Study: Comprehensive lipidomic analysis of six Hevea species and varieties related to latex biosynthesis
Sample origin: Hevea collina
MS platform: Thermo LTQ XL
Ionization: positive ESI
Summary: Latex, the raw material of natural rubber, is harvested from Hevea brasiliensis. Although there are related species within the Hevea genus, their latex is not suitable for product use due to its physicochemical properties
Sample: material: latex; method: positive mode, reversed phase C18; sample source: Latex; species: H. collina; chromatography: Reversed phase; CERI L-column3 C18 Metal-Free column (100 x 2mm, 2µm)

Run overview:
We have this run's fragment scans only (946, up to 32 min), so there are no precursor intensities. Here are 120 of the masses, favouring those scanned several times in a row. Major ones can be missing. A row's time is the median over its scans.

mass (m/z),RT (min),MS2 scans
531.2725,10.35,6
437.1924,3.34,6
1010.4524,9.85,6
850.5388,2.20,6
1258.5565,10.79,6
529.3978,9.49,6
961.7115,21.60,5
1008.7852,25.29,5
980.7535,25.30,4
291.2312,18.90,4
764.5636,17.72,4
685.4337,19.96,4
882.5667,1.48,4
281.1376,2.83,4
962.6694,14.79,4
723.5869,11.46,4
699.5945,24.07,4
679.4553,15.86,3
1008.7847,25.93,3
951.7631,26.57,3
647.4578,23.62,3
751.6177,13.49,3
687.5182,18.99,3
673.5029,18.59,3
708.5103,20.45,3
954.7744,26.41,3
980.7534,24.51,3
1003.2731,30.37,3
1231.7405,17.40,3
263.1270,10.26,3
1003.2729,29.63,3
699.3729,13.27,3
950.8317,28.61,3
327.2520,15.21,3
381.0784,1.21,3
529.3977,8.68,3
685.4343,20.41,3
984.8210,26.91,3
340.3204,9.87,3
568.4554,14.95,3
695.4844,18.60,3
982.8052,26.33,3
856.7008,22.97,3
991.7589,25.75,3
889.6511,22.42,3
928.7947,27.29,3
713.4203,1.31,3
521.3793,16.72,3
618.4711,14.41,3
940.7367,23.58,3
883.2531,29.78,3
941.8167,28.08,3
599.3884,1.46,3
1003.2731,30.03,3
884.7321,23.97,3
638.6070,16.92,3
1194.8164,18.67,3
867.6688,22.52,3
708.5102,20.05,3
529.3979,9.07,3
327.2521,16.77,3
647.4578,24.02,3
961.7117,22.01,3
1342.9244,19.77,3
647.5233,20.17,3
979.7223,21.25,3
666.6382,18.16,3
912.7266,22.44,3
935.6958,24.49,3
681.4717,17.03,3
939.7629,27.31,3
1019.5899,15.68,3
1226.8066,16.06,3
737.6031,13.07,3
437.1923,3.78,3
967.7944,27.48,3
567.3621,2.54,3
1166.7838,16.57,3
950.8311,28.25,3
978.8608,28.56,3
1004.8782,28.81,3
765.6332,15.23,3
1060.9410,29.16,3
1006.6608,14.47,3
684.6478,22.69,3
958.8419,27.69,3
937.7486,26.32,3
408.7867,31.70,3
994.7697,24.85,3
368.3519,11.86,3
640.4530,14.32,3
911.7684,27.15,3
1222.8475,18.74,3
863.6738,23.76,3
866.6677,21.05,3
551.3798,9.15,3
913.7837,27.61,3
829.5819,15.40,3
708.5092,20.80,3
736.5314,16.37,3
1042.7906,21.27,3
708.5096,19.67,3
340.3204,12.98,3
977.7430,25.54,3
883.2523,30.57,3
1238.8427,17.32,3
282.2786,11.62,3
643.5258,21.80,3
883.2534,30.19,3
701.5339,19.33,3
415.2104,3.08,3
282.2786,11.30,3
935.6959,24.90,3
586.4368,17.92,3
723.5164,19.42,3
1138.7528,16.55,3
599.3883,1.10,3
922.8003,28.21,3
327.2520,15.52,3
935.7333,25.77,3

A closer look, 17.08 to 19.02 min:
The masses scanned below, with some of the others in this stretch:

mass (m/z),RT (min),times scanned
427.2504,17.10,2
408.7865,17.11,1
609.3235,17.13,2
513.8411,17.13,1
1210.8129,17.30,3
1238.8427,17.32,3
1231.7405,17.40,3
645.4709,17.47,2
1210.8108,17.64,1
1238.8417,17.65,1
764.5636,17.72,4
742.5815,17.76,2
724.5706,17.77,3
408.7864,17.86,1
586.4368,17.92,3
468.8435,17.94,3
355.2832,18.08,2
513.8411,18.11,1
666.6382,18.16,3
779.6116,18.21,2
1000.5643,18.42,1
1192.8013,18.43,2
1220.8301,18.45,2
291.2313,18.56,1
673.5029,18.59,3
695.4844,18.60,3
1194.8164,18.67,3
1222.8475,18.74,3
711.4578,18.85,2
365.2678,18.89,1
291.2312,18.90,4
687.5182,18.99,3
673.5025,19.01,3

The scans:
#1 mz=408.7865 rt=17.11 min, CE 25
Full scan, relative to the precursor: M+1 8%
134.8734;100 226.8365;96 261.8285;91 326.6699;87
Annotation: Reads as inorganic or metal-containing ion.

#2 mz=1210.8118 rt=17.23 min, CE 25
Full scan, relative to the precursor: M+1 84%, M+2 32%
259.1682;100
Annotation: Likely formula C61H109N11O12 ([M+Na]+, ion C61H109N11NaO12+). A better scan would help confirm this.
Candidates for C61H109N11O12 [M+Na]+, with the chance of each:
Cyclosporin B, CC=CCC(C)C(O)C1C(=O)NC(C)C(=O)N(C)CC(=O)N(C)C(CC(C)C)C(=O)NC(C(C)C)C(=O)N(C)C(CC(C)C)C(=O)NC(C)C(=O)NC(C)C(=O)N(C)C(CC(C)C)C(=O)N(C)C(CC(C)C)C(=O)N(C)C(C(C)C)C(=O)N1C, p=0.08
Cyclosporin E, CC=CCC(C)C(O)C1C(=O)NC(CC)C(=O)N(C)CC(=O)N(C)C(CC(C)C)C(=O)NC(C(C)C)C(=O)N(C)C(CC(C)C)C(=O)NC(C)C(=O)NC(C)C(=O)N(C)C(CC(C)C)C(=O)N(C)C(CC(C)C)C(=O)NC(C(C)C)C(=O)N1C, p=0.06
CC=CCC(C)C(O)C1C(=O)NC(CC)C(=O)N(C)CC(=O)N(C)C(C(C)C)C(=O)NC(C(C)C)C(=O)N(C)C(CC(C)C)C(=O)NC(C)C(=O)NC(C)C(=O)N(C)C(CC(C)C)C(=O)N(C)C(CC(C)C)C(=O)N(C)C(C(C)C)C(=O)N1C, p=0.04
cyclosporin A metabolite M21, CC=CCC(C)C(O)C1C(=O)NC(CC)C(=O)N(C)CC(=O)NC(CC(C)C)C(=O)NC(C(C)C)C(=O)N(C)C(CC(C)C)C(=O)NC(C)C(=O)NC(C)C(=O)N(C)C(CC(C)C)C(=O)N(C)C(CC(C)C)C(=O)N(C)C(C(C)C)C(=O)N1C, p=0.04
CC=CC(C)C(O)C1C(=O)NC(CC)C(=O)N(C)CC(=O)N(C)C(CC(C)C)C(=O)NC(C(C)C)C(=O)N(C)C(CC(C)C)C(=O)NC(C)C(=O)NC(C)C(=O)N(C)C(CC(C)C)C(=O)N(C)C(CC(C)C)C(=O)N(C)C(C(C)C)C(=O)N1C, p=0.03
other, p=0.75
Assigned peaks:
m/z 259.1682 C17H23O2+

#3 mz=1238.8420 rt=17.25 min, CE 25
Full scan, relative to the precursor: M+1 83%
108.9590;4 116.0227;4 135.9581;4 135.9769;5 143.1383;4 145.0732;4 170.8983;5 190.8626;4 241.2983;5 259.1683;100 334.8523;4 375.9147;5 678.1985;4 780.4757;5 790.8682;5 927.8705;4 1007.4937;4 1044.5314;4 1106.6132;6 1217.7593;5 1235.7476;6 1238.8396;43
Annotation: Tentative composition C63H113N11NaO12+.
Candidates for C63H113N11O12 [M+Na]+, with the chance of each:
Alisporivir, CC=CCC(C)C(O)C1C(=O)NC(CC)C(=O)N(C)C(C)C(=O)N(CC)C(C(C)C)C(=O)NC(C(C)C)C(=O)N(C)C(CC(C)C)C(=O)NC(C)C(=O)NC(C)C(=O)N(C)C(CC(C)C)C(=O)N(C)C(CC(C)C)C(=O)N(C)C(C(C)C)C(=O)N1C, p=0.38
CC=CCC(C)C(O)C1C(=O)NC(CC)C(=O)N(C)C(C)C(=O)N(C)C(CC(C)C)C(=O)NC(C(C)C)C(=O)N(C)C(CC(C)C)C(=O)NC(C)C(=O)NC(C)C(=O)N(C)C(CC(C)C)C(=O)N(C)C(CC(C)C)C(=O)N(C)C(C(C)C)C(=O)N1C, p=0.04
other, p=0.58
Assigned peaks:
m/z 1238.8396 precursor
m/z 259.1683 C17H23O2+
m/z 145.0732 C7H10N2Na+

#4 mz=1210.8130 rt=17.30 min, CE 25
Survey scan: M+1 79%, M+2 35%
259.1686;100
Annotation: Likely formula C61H109N11O12 ([M+Na]+, ion C61H109N11NaO12+). A better scan would help confirm this.
Candidates for C61H109N11O12 [M+Na]+, with the chance of each:
Cyclosporin B, CC=CCC(C)C(O)C1C(=O)NC(C)C(=O)N(C)CC(=O)N(C)C(CC(C)C)C(=O)NC(C(C)C)C(=O)N(C)C(CC(C)C)C(=O)NC(C)C(=O)NC(C)C(=O)N(C)C(CC(C)C)C(=O)N(C)C(CC(C)C)C(=O)N(C)C(C(C)C)C(=O)N1C, p=0.08
Cyclosporin E, CC=CCC(C)C(O)C1C(=O)NC(CC)C(=O)N(C)CC(=O)N(C)C(CC(C)C)C(=O)NC(C(C)C)C(=O)N(C)C(CC(C)C)C(=O)NC(C)C(=O)NC(C)C(=O)N(C)C(CC(C)C)C(=O)N(C)C(CC(C)C)C(=O)NC(C(C)C)C(=O)N1C, p=0.06
CC=CCC(C)C(O)C1C(=O)NC(CC)C(=O)N(C)CC(=O)N(C)C(C(C)C)C(=O)NC(C(C)C)C(=O)N(C)C(CC(C)C)C(=O)NC(C)C(=O)NC(C)C(=O)N(C)C(CC(C)C)C(=O)N(C)C(CC(C)C)C(=O)N(C)C(C(C)C)C(=O)N1C, p=0.04
cyclosporin A metabolite M21, CC=CCC(C)C(O)C1C(=O)NC(CC)C(=O)N(C)CC(=O)NC(CC(C)C)C(=O)NC(C(C)C)C(=O)N(C)C(CC(C)C)C(=O)NC(C)C(=O)NC(C)C(=O)N(C)C(CC(C)C)C(=O)N(C)C(CC(C)C)C(=O)N(C)C(C(C)C)C(=O)N1C, p=0.04
CC=CC(C)C(O)C1C(=O)NC(CC)C(=O)N(C)CC(=O)N(C)C(CC(C)C)C(=O)NC(C(C)C)C(=O)N(C)C(CC(C)C)C(=O)NC(C)C(=O)NC(C)C(=O)N(C)C(CC(C)C)C(=O)N(C)C(CC(C)C)C(=O)N(C)C(C(C)C)C(=O)N1C, p=0.03
other, p=0.75
Assigned peaks:
m/z 259.1686 C17H23O2+

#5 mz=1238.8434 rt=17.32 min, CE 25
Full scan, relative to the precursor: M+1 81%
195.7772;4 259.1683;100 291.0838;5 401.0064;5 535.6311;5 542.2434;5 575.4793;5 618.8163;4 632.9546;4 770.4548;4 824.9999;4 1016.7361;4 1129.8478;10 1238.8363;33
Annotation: Likely formula C63H113N11O12 ([M+Na]+, ion C63H113N11NaO12+). Class: Peptidomimetics.
Assigned peaks:
m/z 1238.8363 precursor
m/z 259.1683 C17H23O2+

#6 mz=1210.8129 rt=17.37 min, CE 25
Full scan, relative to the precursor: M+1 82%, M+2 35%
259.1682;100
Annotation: Likely formula C61H109N11O12 ([M+Na]+, ion C61H109N11NaO12+).
Candidates for C61H109N11O12 [M+Na]+, with the chance of each:
Cyclosporin B, CC=CCC(C)C(O)C1C(=O)NC(C)C(=O)N(C)CC(=O)N(C)C(CC(C)C)C(=O)NC(C(C)C)C(=O)N(C)C(CC(C)C)C(=O)NC(C)C(=O)NC(C)C(=O)N(C)C(CC(C)C)C(=O)N(C)C(CC(C)C)C(=O)N(C)C(C(C)C)C(=O)N1C, p=0.12
Cyclosporin E, CC=CCC(C)C(O)C1C(=O)NC(CC)C(=O)N(C)CC(=O)N(C)C(CC(C)C)C(=O)NC(C(C)C)C(=O)N(C)C(CC(C)C)C(=O)NC(C)C(=O)NC(C)C(=O)N(C)C(CC(C)C)C(=O)N(C)C(CC(C)C)C(=O)NC(C(C)C)C(=O)N1C, p=0.08
CC=CCC(C)C(O)C1C(=O)NC(CC)C(=O)N(C)CC(=O)N(C)C(C(C)C)C(=O)NC(C(C)C)C(=O)N(C)C(CC(C)C)C(=O)NC(C)C(=O)NC(C)C(=O)N(C)C(CC(C)C)C(=O)N(C)C(CC(C)C)C(=O)N(C)C(C(C)C)C(=O)N1C, p=0.06
cyclosporin A metabolite M21, CC=CCC(C)C(O)C1C(=O)NC(CC)C(=O)N(C)CC(=O)NC(CC(C)C)C(=O)NC(C(C)C)C(=O)N(C)C(CC(C)C)C(=O)NC(C)C(=O)NC(C)C(=O)N(C)C(CC(C)C)C(=O)N(C)C(CC(C)C)C(=O)N(C)C(C(C)C)C(=O)N1C, p=0.05
CC=CC(C)C(O)C1C(=O)NC(CC)C(=O)N(C)CC(=O)N(C)C(CC(C)C)C(=O)NC(C(C)C)C(=O)N(C)C(CC(C)C)C(=O)NC(C)C(=O)NC(C)C(=O)N(C)C(CC(C)C)C(=O)N(C)C(CC(C)C)C(=O)N(C)C(C(C)C)C(=O)N1C, p=0.04
other, p=0.65
Assigned peaks:
m/z 259.1682 C17H23O2+

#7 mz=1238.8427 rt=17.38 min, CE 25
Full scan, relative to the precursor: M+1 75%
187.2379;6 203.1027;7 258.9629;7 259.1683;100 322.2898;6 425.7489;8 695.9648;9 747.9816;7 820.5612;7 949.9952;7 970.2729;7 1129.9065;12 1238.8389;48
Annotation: Tentative composition C63H113N11NaO12+.
Assigned peaks:
m/z 1238.8389 precursor
m/z 259.1683 C17H23O2+

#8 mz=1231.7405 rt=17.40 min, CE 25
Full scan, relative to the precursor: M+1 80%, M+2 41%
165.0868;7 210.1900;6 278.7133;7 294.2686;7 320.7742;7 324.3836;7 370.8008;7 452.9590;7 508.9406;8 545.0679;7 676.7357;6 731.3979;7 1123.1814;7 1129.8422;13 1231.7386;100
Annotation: Tentative composition C61H105KN10NaO12+. Another ion of the same compound would help confirm this.

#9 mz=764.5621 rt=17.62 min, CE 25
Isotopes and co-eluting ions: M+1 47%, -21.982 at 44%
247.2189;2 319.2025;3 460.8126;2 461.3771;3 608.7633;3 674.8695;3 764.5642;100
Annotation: Tentative composition C42H79NNaO9+. Another ion of the same compound would help confirm this.

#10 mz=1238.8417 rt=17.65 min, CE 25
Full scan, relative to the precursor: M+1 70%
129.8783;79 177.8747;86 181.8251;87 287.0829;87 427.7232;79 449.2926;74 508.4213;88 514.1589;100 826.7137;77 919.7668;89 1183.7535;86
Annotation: Likely formula C63H113N11O12 ([M+Na]+, ion C63H113N11NaO12+). A better scan would help confirm this.
Assigned peaks:
m/z 508.4213 C31H55N3NaO+

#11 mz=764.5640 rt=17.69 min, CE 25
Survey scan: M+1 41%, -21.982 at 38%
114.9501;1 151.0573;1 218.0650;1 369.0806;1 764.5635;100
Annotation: Tentative composition C42H79NNaO9+. Another ion of the same compound would help confirm this.

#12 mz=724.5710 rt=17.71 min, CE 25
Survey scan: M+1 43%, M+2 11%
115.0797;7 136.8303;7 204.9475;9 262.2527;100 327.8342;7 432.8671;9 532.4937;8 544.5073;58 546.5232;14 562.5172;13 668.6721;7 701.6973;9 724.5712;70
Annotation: Composition C42H78NO8+; not identified further.

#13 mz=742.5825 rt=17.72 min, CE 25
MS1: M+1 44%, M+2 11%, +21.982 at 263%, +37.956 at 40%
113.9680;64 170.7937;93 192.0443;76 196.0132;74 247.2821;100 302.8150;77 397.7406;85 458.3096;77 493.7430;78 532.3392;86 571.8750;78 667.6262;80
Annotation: Tentative composition C42H80NO9+. Another ion of the same compound would help confirm this. Much of the strong signal is not assigned to this ion.

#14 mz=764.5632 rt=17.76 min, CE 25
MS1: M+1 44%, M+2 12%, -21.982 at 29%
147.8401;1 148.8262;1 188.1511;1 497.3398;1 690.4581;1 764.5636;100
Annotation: Tentative composition C42H79NNaO9+. Another ion of the same compound would help confirm this.

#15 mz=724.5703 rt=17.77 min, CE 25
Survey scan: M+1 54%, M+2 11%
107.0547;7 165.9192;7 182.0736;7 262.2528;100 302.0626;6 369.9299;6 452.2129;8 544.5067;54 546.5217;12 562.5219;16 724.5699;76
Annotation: Composition C42H78NO8+; not identified further.

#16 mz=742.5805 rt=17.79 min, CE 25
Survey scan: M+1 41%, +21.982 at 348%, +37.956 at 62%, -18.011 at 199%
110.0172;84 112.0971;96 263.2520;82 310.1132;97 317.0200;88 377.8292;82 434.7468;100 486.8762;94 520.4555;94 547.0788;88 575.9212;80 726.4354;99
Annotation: Tentative composition C42H80NO9+. Another ion of the same compound would help confirm this. Much of the strong signal is not assigned to this ion.

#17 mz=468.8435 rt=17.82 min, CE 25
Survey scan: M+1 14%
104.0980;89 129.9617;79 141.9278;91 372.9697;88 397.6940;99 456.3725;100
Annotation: Reads as inorganic or metal-containing ion.

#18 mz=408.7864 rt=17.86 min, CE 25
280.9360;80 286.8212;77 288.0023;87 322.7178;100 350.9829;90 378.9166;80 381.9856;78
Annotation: Reads as inorganic or metal-containing ion.

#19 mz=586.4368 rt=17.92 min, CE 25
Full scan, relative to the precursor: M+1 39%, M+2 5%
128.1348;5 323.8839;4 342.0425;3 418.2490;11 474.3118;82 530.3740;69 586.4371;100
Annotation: Likely formula C36H60NO3P ([M+H]+, ion C36H61NO3P+). Class: Benzene and substituted derivatives. A better scan would help confirm this.
Candidates for C36H60NO3P [M+H]+, with the chance of each:
CCCCN(CCCC)P(=O)(Oc1ccc(C(C)(C)C)cc1C(C)(C)C)Oc1ccc(C(C)(C)C)cc1C(C)(C)C (in silico), p=0.09
CC(C)(C)c1cc(C(C)(C)C)c(OP(N)(=O)Oc2c(C(C)(C)C)cc(C(C)(C)C)cc2C(C)(C)C)c(C(C)(C)C)c1 (in silico), p=0.03
other, p=0.88
Assigned peaks:
m/z 586.4371 precursor
m/z 530.3740 C32H53NO3P+ loss of C4H8
m/z 474.3118 C28H45NO3P+
m/z 418.2490 C24H37NO3P+

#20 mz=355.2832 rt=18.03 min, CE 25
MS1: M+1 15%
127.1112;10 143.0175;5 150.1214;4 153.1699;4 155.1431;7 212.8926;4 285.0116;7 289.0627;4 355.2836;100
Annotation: Tentative composition C21H39O4+.

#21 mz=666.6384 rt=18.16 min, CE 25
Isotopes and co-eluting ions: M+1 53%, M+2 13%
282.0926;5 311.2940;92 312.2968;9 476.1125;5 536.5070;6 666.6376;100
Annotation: Composition C42H84NO4+; not identified further.

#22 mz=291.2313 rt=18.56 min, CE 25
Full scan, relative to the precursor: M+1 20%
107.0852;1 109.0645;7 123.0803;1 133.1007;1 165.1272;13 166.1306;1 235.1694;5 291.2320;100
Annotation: Likely formula C19H30O2 ([M+H]+, ion C19H31O2+).
Assigned peaks:
m/z 291.2320 precursor
m/z 165.1272 C11H17O+
m/z 133.1007 C10H13+
m/z 123.0803 C8H11O+
m/z 109.0645 C7H9O+
m/z 107.0852 C8H11+

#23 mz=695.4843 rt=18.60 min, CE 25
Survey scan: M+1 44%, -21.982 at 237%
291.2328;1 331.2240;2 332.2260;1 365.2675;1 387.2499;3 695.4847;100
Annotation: Tentative composition C41H68NaO7+.
Candidates for C41H68O7 [M+Na]+, with the chance of each:
CCCCCc1cc(C)c(CCCCCCCCC(=O)OC(CO)COC(=O)CCCCCCCCCCc2oc(CCC)cc2C)o1, p=0.07
CCCCCc1cc(C)c(CCCCCCCCC(=O)OCC(CO)OC(=O)CCCCCCCCc2oc(CCCCC)cc2C)o1, p=0.03
other, p=0.90
Assigned peaks:
m/z 695.4847 precursor
m/z 387.2499 C24H35O4+
m/z 365.2675 C22H37O4+

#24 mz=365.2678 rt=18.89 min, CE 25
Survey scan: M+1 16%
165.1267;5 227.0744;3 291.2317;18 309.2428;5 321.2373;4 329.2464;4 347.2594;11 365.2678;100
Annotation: Tentative composition C22H37O4+.

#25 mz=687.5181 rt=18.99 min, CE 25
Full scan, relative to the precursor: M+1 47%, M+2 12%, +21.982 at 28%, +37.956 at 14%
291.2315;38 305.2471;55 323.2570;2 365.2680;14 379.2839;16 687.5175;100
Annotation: Composition C42H71O7+; not identified further.

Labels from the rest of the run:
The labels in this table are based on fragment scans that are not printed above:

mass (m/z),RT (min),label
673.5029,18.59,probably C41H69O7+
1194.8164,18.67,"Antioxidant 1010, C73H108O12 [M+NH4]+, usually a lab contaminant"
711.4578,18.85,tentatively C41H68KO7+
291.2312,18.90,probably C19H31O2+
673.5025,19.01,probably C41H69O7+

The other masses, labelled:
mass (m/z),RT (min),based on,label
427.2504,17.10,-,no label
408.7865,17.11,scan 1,probably an inorganic or metal-containing ion
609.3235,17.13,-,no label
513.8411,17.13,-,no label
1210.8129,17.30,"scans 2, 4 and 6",probably C61H109N11O12 [M+Na]+
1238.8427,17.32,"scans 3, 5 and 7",probably C63H113N11O12 [M+Na]+
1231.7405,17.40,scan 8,tentatively C61H105KN10NaO12+
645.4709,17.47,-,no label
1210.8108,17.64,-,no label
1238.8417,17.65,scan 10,probably C63H113N11O12 [M+Na]+
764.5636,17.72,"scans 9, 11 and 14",tentatively C42H79NNaO9+
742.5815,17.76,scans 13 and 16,tentatively C42H80NO9+ (the spectrum may be mixed)
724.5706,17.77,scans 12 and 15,probably C42H78NO8+
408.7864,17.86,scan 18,probably an inorganic or metal-containing ion
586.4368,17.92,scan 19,probably C36H60NO3P [M+H]+
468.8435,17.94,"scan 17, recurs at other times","probably an inorganic or metal-containing ion (perhaps background, or a peak's tail)"
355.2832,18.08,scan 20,tentatively C21H39O4+
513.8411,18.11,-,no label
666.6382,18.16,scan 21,probably C42H84NO4+
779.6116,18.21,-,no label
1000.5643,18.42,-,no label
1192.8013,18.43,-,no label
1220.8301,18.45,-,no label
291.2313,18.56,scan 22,probably C19H30O2 [M+H]+
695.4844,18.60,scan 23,tentatively C41H68NaO7+
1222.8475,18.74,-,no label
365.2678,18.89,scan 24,tentatively C22H37O4+
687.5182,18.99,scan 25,probably C42H71O7+